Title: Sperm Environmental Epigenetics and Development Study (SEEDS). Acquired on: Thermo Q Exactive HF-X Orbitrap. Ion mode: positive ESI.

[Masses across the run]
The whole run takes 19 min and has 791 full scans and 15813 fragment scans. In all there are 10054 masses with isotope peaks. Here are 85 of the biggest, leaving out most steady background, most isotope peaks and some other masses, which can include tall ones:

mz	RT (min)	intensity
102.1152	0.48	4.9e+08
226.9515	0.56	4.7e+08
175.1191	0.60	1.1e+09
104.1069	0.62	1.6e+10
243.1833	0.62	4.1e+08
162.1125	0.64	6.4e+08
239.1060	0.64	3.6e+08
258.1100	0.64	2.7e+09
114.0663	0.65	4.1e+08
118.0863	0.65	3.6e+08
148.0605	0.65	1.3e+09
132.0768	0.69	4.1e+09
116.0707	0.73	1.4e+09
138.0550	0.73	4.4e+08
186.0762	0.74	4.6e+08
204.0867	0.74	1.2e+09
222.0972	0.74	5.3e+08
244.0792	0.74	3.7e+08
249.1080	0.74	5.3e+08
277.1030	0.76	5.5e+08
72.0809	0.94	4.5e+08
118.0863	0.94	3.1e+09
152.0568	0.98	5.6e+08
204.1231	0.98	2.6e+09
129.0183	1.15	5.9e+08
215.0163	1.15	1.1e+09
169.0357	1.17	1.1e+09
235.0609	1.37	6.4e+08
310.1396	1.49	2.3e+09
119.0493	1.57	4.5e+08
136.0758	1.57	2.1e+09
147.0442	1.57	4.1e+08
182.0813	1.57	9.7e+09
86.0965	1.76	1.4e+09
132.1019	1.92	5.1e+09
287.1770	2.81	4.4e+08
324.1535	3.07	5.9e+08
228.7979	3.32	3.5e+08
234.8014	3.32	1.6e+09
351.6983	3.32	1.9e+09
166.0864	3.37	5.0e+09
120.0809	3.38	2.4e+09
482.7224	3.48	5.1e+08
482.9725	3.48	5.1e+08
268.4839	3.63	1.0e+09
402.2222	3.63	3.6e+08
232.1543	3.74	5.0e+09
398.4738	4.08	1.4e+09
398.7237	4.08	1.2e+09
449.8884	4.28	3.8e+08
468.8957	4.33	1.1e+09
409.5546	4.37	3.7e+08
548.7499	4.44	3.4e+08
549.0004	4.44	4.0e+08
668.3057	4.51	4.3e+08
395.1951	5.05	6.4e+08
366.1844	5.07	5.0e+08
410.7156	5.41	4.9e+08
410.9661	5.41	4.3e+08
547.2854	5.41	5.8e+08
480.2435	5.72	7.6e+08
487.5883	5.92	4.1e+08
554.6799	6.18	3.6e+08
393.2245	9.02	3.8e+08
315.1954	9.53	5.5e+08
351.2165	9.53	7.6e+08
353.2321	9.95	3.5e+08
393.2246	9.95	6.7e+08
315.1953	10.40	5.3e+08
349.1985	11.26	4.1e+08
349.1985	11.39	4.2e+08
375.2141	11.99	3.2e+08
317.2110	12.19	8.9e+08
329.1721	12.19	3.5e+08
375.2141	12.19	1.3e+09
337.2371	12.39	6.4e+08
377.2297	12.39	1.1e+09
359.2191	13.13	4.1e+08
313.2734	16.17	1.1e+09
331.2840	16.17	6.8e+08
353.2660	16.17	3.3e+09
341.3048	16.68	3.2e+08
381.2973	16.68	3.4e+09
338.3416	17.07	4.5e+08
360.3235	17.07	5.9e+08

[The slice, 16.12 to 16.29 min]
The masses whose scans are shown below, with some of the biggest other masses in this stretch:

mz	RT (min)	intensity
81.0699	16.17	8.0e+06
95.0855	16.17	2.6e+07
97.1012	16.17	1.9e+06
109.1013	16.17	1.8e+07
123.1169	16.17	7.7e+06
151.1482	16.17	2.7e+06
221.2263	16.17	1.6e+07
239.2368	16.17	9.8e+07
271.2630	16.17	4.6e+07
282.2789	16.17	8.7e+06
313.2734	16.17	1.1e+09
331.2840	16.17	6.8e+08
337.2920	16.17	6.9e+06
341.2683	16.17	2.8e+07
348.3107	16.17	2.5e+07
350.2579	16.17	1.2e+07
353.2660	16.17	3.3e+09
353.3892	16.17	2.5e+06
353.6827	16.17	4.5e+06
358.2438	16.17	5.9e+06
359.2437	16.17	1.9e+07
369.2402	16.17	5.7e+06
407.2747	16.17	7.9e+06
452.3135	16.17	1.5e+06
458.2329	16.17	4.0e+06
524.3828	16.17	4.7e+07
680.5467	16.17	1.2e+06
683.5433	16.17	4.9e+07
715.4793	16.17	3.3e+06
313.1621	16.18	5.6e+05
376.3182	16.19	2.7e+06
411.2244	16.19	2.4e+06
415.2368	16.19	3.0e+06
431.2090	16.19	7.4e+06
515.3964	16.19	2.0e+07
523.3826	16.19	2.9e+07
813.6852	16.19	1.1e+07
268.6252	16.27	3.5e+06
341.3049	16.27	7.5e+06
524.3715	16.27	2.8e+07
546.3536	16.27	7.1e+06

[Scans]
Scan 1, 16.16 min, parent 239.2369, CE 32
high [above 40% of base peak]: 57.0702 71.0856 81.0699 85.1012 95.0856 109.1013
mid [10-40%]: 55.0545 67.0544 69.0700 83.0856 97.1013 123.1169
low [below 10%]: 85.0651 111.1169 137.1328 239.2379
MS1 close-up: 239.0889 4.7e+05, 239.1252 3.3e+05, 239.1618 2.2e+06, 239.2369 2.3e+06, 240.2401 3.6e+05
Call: The ion is C16H31O+. Confidence 1.00. Class: Fatty Acyls.
Peak assignments:
  m/z 55.0545 C4H7+ loss of C12H24O
  m/z 57.0702 C4H9+ loss of C12H22O
  m/z 67.0544 C5H7+ loss of C11H24O
  m/z 69.0700 C5H9+ loss of C11H22O
  m/z 71.0856 C5H11+ loss of C11H20O
  m/z 81.0699 C6H9+ loss of C10H22O
  m/z 83.0856 C6H11+ loss of C10H20O
  m/z 85.0651 C5H9O+ loss of C11H22
  m/z 85.1012 C6H13+ loss of C10H18O
  m/z 95.0856 C7H11+ loss of C9H20O
  m/z 97.1013 C7H13+ loss of C9H18O
  m/z 109.1013 C8H13+ loss of C8H18O
  m/z 111.1169 C8H15+ loss of C8H16O
  m/z 123.1169 C9H15+ loss of C7H16O
  m/z 137.1328 C10H17+ loss of C6H14O
  m/z 239.2379 C16H31O+ (precursor)

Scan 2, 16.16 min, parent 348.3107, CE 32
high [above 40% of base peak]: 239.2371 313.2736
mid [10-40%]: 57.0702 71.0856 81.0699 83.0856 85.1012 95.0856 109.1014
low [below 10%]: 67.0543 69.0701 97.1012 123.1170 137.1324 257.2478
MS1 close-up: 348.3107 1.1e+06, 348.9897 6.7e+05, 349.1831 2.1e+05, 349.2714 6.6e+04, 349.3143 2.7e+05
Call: [M+NH4]+ of C19H38O4. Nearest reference: MG 16:0; the fit is partial. Belongs to monoacylglycerol.
Peak assignments:
  m/z 71.0856 C5H11+
  m/z 81.0699 C6H9+
  m/z 83.0856 C6H11+
  m/z 85.1012 C6H13+
  m/z 95.0856 C7H11+
  m/z 97.1012 C7H13+
  m/z 109.1014 C8H13+
  m/z 123.1170 C9H15+
  m/z 137.1324 C10H17+
  m/z 239.2371 C16H31O+
  m/z 257.2478 C16H33O2+ loss of C3H9NO2
  m/z 313.2736 C19H37O3+ loss of H2O + NH3

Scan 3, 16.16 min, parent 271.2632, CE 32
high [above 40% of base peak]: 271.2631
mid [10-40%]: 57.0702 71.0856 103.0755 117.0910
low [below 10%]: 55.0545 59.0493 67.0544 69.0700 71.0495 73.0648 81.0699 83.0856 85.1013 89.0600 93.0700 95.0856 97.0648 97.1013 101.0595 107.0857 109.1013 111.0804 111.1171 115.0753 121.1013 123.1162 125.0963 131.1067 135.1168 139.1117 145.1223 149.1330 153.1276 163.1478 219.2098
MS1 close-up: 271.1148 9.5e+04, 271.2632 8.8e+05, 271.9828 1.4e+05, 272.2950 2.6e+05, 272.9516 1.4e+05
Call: C17H35O2+; most likely C17H34O2 as [M+H]+. No structure assigned. Confidence 0.99. Class: Fatty Acyls.
Chance of each structure for C17H34O2 [M+H]+:
  Methyl hexadecanoate, CCCCCCCCCCCCCCCC(=O)OC: 0.38
  something else: 0.62
Peak assignments:
  m/z 55.0545 C4H7+
  m/z 57.0702 C4H9+
  m/z 59.0493 C3H7O+
  m/z 67.0544 C5H7+
  m/z 69.0700 C5H9+
  m/z 71.0495 C4H7O+
  m/z 71.0856 C5H11+
  m/z 73.0648 C4H9O+ loss of C13H26O
  m/z 81.0699 C6H9+
  m/z 83.0856 C6H11+ loss of C11H24O2
  m/z 85.1013 C6H13+ loss of C11H22O2
  m/z 93.0700 C7H9+
  m/z 95.0856 C7H11+
  m/z 97.0648 C6H9O+
  m/z 97.1013 C7H13+ loss of C10H22O2
  m/z 101.0595 C5H9O2+ loss of C12H26
  m/z 103.0755 C5H11O2+ loss of C12H24
  m/z 107.0857 C8H11+
  m/z 109.1013 C8H13+
  m/z 111.0804 C7H11O+
  m/z 111.1171 C8H15+ loss of C9H20O2
  m/z 115.0753 C6H11O2+ loss of C11H24
  m/z 117.0910 C6H13O2+ loss of C11H22
  m/z 121.1013 C9H13+
  m/z 123.1162 C9H15+
  m/z 125.0963 C8H13O+
  m/z 131.1067 C7H15O2+ loss of C10H20
  m/z 135.1168 C10H15+
  m/z 139.1117 C9H15O+
  m/z 145.1223 C8H17O2+ loss of C9H18
  m/z 149.1330 C11H17+
  m/z 271.2631 C17H35O2+ (precursor)

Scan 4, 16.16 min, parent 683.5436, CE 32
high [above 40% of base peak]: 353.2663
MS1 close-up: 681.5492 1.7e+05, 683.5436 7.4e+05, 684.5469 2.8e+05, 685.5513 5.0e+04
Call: Appears at about the same time as scan 2, and together they fit one molecule, C19H38O4, as [M+NH4]+ there and [2M+Na]+ here. Likely the lipid MG 16:0 (C19H38O4, [2M+Na]+). This ion alone may not settle the call. Confidence 0.84.
Peak assignments:
  m/z 353.2663 C19H38NaO4+

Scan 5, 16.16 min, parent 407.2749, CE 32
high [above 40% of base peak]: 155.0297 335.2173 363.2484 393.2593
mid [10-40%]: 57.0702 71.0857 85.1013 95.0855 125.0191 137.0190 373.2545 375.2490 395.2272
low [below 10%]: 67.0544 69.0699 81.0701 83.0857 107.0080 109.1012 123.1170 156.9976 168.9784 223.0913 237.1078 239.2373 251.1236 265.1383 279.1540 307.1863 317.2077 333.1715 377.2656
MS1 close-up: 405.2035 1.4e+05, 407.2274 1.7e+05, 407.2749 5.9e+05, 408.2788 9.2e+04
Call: Losses from the precursor: CH4O to 375.2490. Low-mass fragments fit 109.1012 C8H13+, 95.0855 C7H11+, 85.1013 C6H13+, 83.0857 C6H11+, 81.0701 C6H9+, 71.0857 C5H11+, 69.0699 C5H9+, 57.0702 C4H9+. Formula: undetermined. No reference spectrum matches.

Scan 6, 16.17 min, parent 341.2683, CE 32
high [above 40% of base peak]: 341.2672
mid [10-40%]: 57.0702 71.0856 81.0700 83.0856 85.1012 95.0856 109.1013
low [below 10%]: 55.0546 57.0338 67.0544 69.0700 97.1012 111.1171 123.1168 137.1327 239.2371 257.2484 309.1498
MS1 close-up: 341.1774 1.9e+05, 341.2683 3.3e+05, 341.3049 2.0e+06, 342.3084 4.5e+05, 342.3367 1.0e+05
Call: Tentative composition C20H37O4+. This spectrum alone may not be enough to confirm it. Confidence 0.60. The spectrum may be mixed.
Peak assignments:
  m/z 55.0546 C4H7+
  m/z 57.0338 C3H5O+
  m/z 57.0702 C4H9+
  m/z 67.0544 C5H7+
  m/z 69.0700 C5H9+
  m/z 71.0856 C5H11+
  m/z 81.0700 C6H9+
  m/z 83.0856 C6H11+
  m/z 85.1012 C6H13+
  m/z 95.0856 C7H11+
  m/z 97.1012 C7H13+
  m/z 109.1013 C8H13+
  m/z 111.1171 C8H15+
  m/z 123.1168 C9H15+
  m/z 137.1327 C10H17+
  m/z 239.2371 C16H31O+ loss of C4H6O3
  m/z 257.2484 C16H33O2+ loss of C4H4O2
  m/z 341.2672 C20H37O4+ (precursor)

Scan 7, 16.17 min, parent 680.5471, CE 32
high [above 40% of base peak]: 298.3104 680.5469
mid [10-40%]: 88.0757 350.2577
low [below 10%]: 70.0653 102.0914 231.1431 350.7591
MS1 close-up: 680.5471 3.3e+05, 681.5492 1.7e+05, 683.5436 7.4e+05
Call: Low-mass fragments fit 102.0914 C5H12NO+, 88.0757 C4H10NO+. Formula: undetermined. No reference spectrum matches.

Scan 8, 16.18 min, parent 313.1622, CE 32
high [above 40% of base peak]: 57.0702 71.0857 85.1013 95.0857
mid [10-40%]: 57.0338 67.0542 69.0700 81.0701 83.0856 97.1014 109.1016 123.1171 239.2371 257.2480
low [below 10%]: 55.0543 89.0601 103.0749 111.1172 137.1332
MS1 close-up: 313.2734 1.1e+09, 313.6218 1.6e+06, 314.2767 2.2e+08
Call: Likely siloxane background ion. This scan alone may not settle the call. Confidence 0.93.

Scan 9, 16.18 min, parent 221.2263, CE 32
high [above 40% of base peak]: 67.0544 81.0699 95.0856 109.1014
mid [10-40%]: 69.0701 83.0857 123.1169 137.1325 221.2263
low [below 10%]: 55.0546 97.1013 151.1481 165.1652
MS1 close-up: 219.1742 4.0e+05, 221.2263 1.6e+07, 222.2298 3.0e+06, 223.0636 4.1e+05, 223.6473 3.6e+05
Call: The ion is C16H29+. Confidence 1.00.
Peak assignments:
  m/z 55.0546 C4H7+ loss of C12H22
  m/z 67.0544 C5H7+ loss of C11H22
  m/z 69.0701 C5H9+ loss of C11H20
  m/z 81.0699 C6H9+ loss of C10H20
  m/z 83.0857 C6H11+ loss of C10H18
  m/z 95.0856 C7H11+ loss of C9H18
  m/z 97.1013 C7H13+ loss of C9H16
  m/z 109.1014 C8H13+ loss of C8H16
  m/z 123.1169 C9H15+ loss of C7H14
  m/z 137.1325 C10H17+ loss of C6H12
  m/z 151.1481 C11H19+ loss of C5H10
  m/z 221.2263 C16H29+ (precursor)

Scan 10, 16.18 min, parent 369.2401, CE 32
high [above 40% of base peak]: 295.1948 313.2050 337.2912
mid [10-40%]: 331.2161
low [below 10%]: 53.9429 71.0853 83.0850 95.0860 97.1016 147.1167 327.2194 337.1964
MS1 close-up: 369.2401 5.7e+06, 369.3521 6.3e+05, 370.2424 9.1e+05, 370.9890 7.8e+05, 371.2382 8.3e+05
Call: Appears at about the same time as scan 4, and the two masses fit one molecule, C19H38O4, as [2M+Na]+ there and [M+K]+ here. Going by this scan only: The ion is C22H34NaO3+. This scan alone may not settle the call. Much of the strong signal is not assigned to this ion.

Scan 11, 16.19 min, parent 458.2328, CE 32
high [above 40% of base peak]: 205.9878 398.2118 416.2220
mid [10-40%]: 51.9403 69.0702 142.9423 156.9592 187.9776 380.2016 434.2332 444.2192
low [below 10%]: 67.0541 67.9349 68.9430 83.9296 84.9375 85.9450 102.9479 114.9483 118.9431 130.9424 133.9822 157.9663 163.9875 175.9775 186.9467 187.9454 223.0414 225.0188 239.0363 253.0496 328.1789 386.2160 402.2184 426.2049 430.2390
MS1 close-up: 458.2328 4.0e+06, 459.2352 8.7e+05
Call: Losses from the precursor: C2H2O to 416.2220, C2H4O2 to 398.2118. Low-mass fragments fit 69.0702 C5H9+, 67.0541 C5H7+. Formula: undetermined. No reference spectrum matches.

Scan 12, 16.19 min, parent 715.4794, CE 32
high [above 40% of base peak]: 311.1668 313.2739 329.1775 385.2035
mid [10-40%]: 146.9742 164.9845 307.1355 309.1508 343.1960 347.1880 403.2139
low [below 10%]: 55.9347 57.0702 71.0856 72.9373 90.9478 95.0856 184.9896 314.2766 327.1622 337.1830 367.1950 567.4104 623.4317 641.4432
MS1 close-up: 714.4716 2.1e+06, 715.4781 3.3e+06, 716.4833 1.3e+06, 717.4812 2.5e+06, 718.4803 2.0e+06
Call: Low-mass fragments fit 95.0856 C7H11+, 71.0856 C5H11+, 57.0702 C4H9+. Formula: undetermined. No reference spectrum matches.

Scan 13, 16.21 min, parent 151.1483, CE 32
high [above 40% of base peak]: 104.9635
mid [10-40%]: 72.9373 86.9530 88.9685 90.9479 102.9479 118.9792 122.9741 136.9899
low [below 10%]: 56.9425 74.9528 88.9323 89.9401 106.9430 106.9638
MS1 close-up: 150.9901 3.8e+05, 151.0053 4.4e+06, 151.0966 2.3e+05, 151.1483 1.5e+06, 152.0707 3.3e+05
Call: Tentative composition C11H19+. This spectrum alone may not be enough to confirm it. Much of the strong signal is not assigned to this ion. The spectrum may be mixed.

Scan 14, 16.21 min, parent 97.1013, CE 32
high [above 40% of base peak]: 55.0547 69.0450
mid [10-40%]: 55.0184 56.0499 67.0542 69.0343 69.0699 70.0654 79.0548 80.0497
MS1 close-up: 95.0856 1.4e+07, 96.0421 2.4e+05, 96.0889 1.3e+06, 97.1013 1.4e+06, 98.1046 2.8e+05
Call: Losses from the precursor: C2H4 to 69.0699, C3H6 to 55.0547. Low-mass fragments fit 69.0699 C5H9+, 67.0542 C5H7+, 55.0547 C4H7+. Formula: undetermined. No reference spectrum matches.

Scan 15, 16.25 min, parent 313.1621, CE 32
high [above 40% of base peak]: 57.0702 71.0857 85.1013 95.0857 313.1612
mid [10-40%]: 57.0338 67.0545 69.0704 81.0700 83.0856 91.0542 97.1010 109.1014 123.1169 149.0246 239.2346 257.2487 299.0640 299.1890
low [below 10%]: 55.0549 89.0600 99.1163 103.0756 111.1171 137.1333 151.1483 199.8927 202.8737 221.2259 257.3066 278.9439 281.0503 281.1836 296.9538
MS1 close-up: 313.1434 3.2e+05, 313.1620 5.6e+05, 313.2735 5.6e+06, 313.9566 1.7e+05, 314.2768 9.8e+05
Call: Low-mass fragments fit 123.1169 C9H15+, 111.1171 C8H15+, 109.1014 C8H13+, 103.0756 C5H11O2+, 97.1010 C7H13+, 95.0857 C7H11+, 91.0542 C7H7+, 89.0600 C4H9O2+, 85.1013 C6H13+, 83.0856 C6H11+, 81.0700 C6H9+, 71.0857 C5H11+, 69.0704 C5H9+, 67.0545 C5H7+, 57.0702 C4H9+, 57.0338 C3H5O+. Formula: undetermined. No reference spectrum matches. The spectrum may be mixed.

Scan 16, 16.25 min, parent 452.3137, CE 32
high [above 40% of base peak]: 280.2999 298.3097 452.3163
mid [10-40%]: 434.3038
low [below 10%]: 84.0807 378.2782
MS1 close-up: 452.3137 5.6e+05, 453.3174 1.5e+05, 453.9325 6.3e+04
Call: Tentative: LPE O-17:1 (C22H46NO6P, [M+H]+). (ether lysophosphatidylethanolamine).
Peak assignments:
  m/z 84.0807 C5H10N+
  m/z 280.2999 C19H38N+ loss of C3H9O6P
  m/z 298.3097 C19H40NO+ loss of C3H7O5P
  m/z 452.3163 C22H47NO6P+ (precursor)

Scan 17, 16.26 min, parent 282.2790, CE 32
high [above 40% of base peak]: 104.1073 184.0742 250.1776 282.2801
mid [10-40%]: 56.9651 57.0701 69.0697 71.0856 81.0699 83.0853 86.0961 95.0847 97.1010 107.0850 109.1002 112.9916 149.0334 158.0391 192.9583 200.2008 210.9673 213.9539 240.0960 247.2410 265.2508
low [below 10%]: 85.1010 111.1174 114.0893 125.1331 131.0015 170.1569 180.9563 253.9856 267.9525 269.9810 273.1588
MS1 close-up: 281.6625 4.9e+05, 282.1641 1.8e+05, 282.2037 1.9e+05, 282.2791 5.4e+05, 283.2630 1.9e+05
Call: Low-mass fragments fit 125.1331 C9H17+, 111.1174 C8H15+, 104.1073 C5H14NO+, 97.1010 C7H13+, 86.0961 C5H12N+, 85.1010 C6H13+, 83.0853 C6H11+, 81.0699 C6H9+, 71.0856 C5H11+, 69.0697 C5H9+, 57.0701 C4H9+. Formula: undetermined. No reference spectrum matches. The spectrum may be mixed.

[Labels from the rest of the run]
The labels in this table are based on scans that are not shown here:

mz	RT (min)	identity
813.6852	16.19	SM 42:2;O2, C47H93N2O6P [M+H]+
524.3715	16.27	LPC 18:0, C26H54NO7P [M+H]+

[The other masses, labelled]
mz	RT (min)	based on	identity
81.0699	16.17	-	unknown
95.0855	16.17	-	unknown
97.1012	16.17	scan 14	unknown
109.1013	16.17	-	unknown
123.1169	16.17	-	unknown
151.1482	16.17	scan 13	tentatively C11H19+ (the spectrum may be mixed)
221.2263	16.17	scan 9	C16H29+
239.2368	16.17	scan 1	C16H31O+
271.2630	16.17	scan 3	probably C17H34O2 [M+H]+
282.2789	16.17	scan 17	unknown
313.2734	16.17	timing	probably [M+H-H2O]+ of the molecule that gives 683.5433 (likely MG 16:0)
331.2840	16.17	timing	probably [M+H]+ of the molecule that gives 683.5433 (likely MG 16:0)
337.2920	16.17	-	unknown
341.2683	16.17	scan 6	tentatively C20H37O4+ (the spectrum may be mixed)
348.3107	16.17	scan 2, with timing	probably [M+NH4]+ of the molecule that gives 683.5433 (likely MG 16:0)
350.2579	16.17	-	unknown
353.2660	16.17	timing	probably [M+Na]+ of the molecule that gives 683.5433 (likely MG 16:0)
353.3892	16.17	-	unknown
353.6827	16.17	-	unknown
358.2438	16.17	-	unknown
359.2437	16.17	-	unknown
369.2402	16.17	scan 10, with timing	probably C22H34NaO3+ (the spectrum may be mixed), though it may just be [M+K]+ of the molecule that gives 683.5433 (likely MG 16:0)
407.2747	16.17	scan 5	unknown
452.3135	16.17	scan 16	tentatively LPE O-17:1 or an isomer, C22H46NO6P [M+H]+
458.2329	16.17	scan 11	unknown
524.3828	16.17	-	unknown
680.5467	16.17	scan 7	unknown
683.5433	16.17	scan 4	likely MG 16:0, C19H38O4 [2M+Na]+
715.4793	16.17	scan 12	unknown
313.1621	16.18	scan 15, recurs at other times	unknown (perhaps background, or a peak's tail)
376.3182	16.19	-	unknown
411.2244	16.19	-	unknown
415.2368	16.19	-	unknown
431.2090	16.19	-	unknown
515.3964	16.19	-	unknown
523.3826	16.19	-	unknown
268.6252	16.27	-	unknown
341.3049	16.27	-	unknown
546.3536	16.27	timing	probably [M+Na]+ of the molecule that gives 524.3715 (LPC 18:0)

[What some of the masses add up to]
- At 16.17 min, 5 masses probably come from one molecule, likely MG 16:0 (C19H38O4): 683.5433 [2M+Na]+, 331.2840 [M+H]+, 353.2660 [M+Na]+, 348.3107 [M+NH4]+ and 313.2734 [M+H-H2O]+.
- At 16.27 min, 2 masses probably come from one molecule, LPC 18:0 (C26H54NO7P): 524.3715 [M+H]+ and 546.3536 [M+Na]+.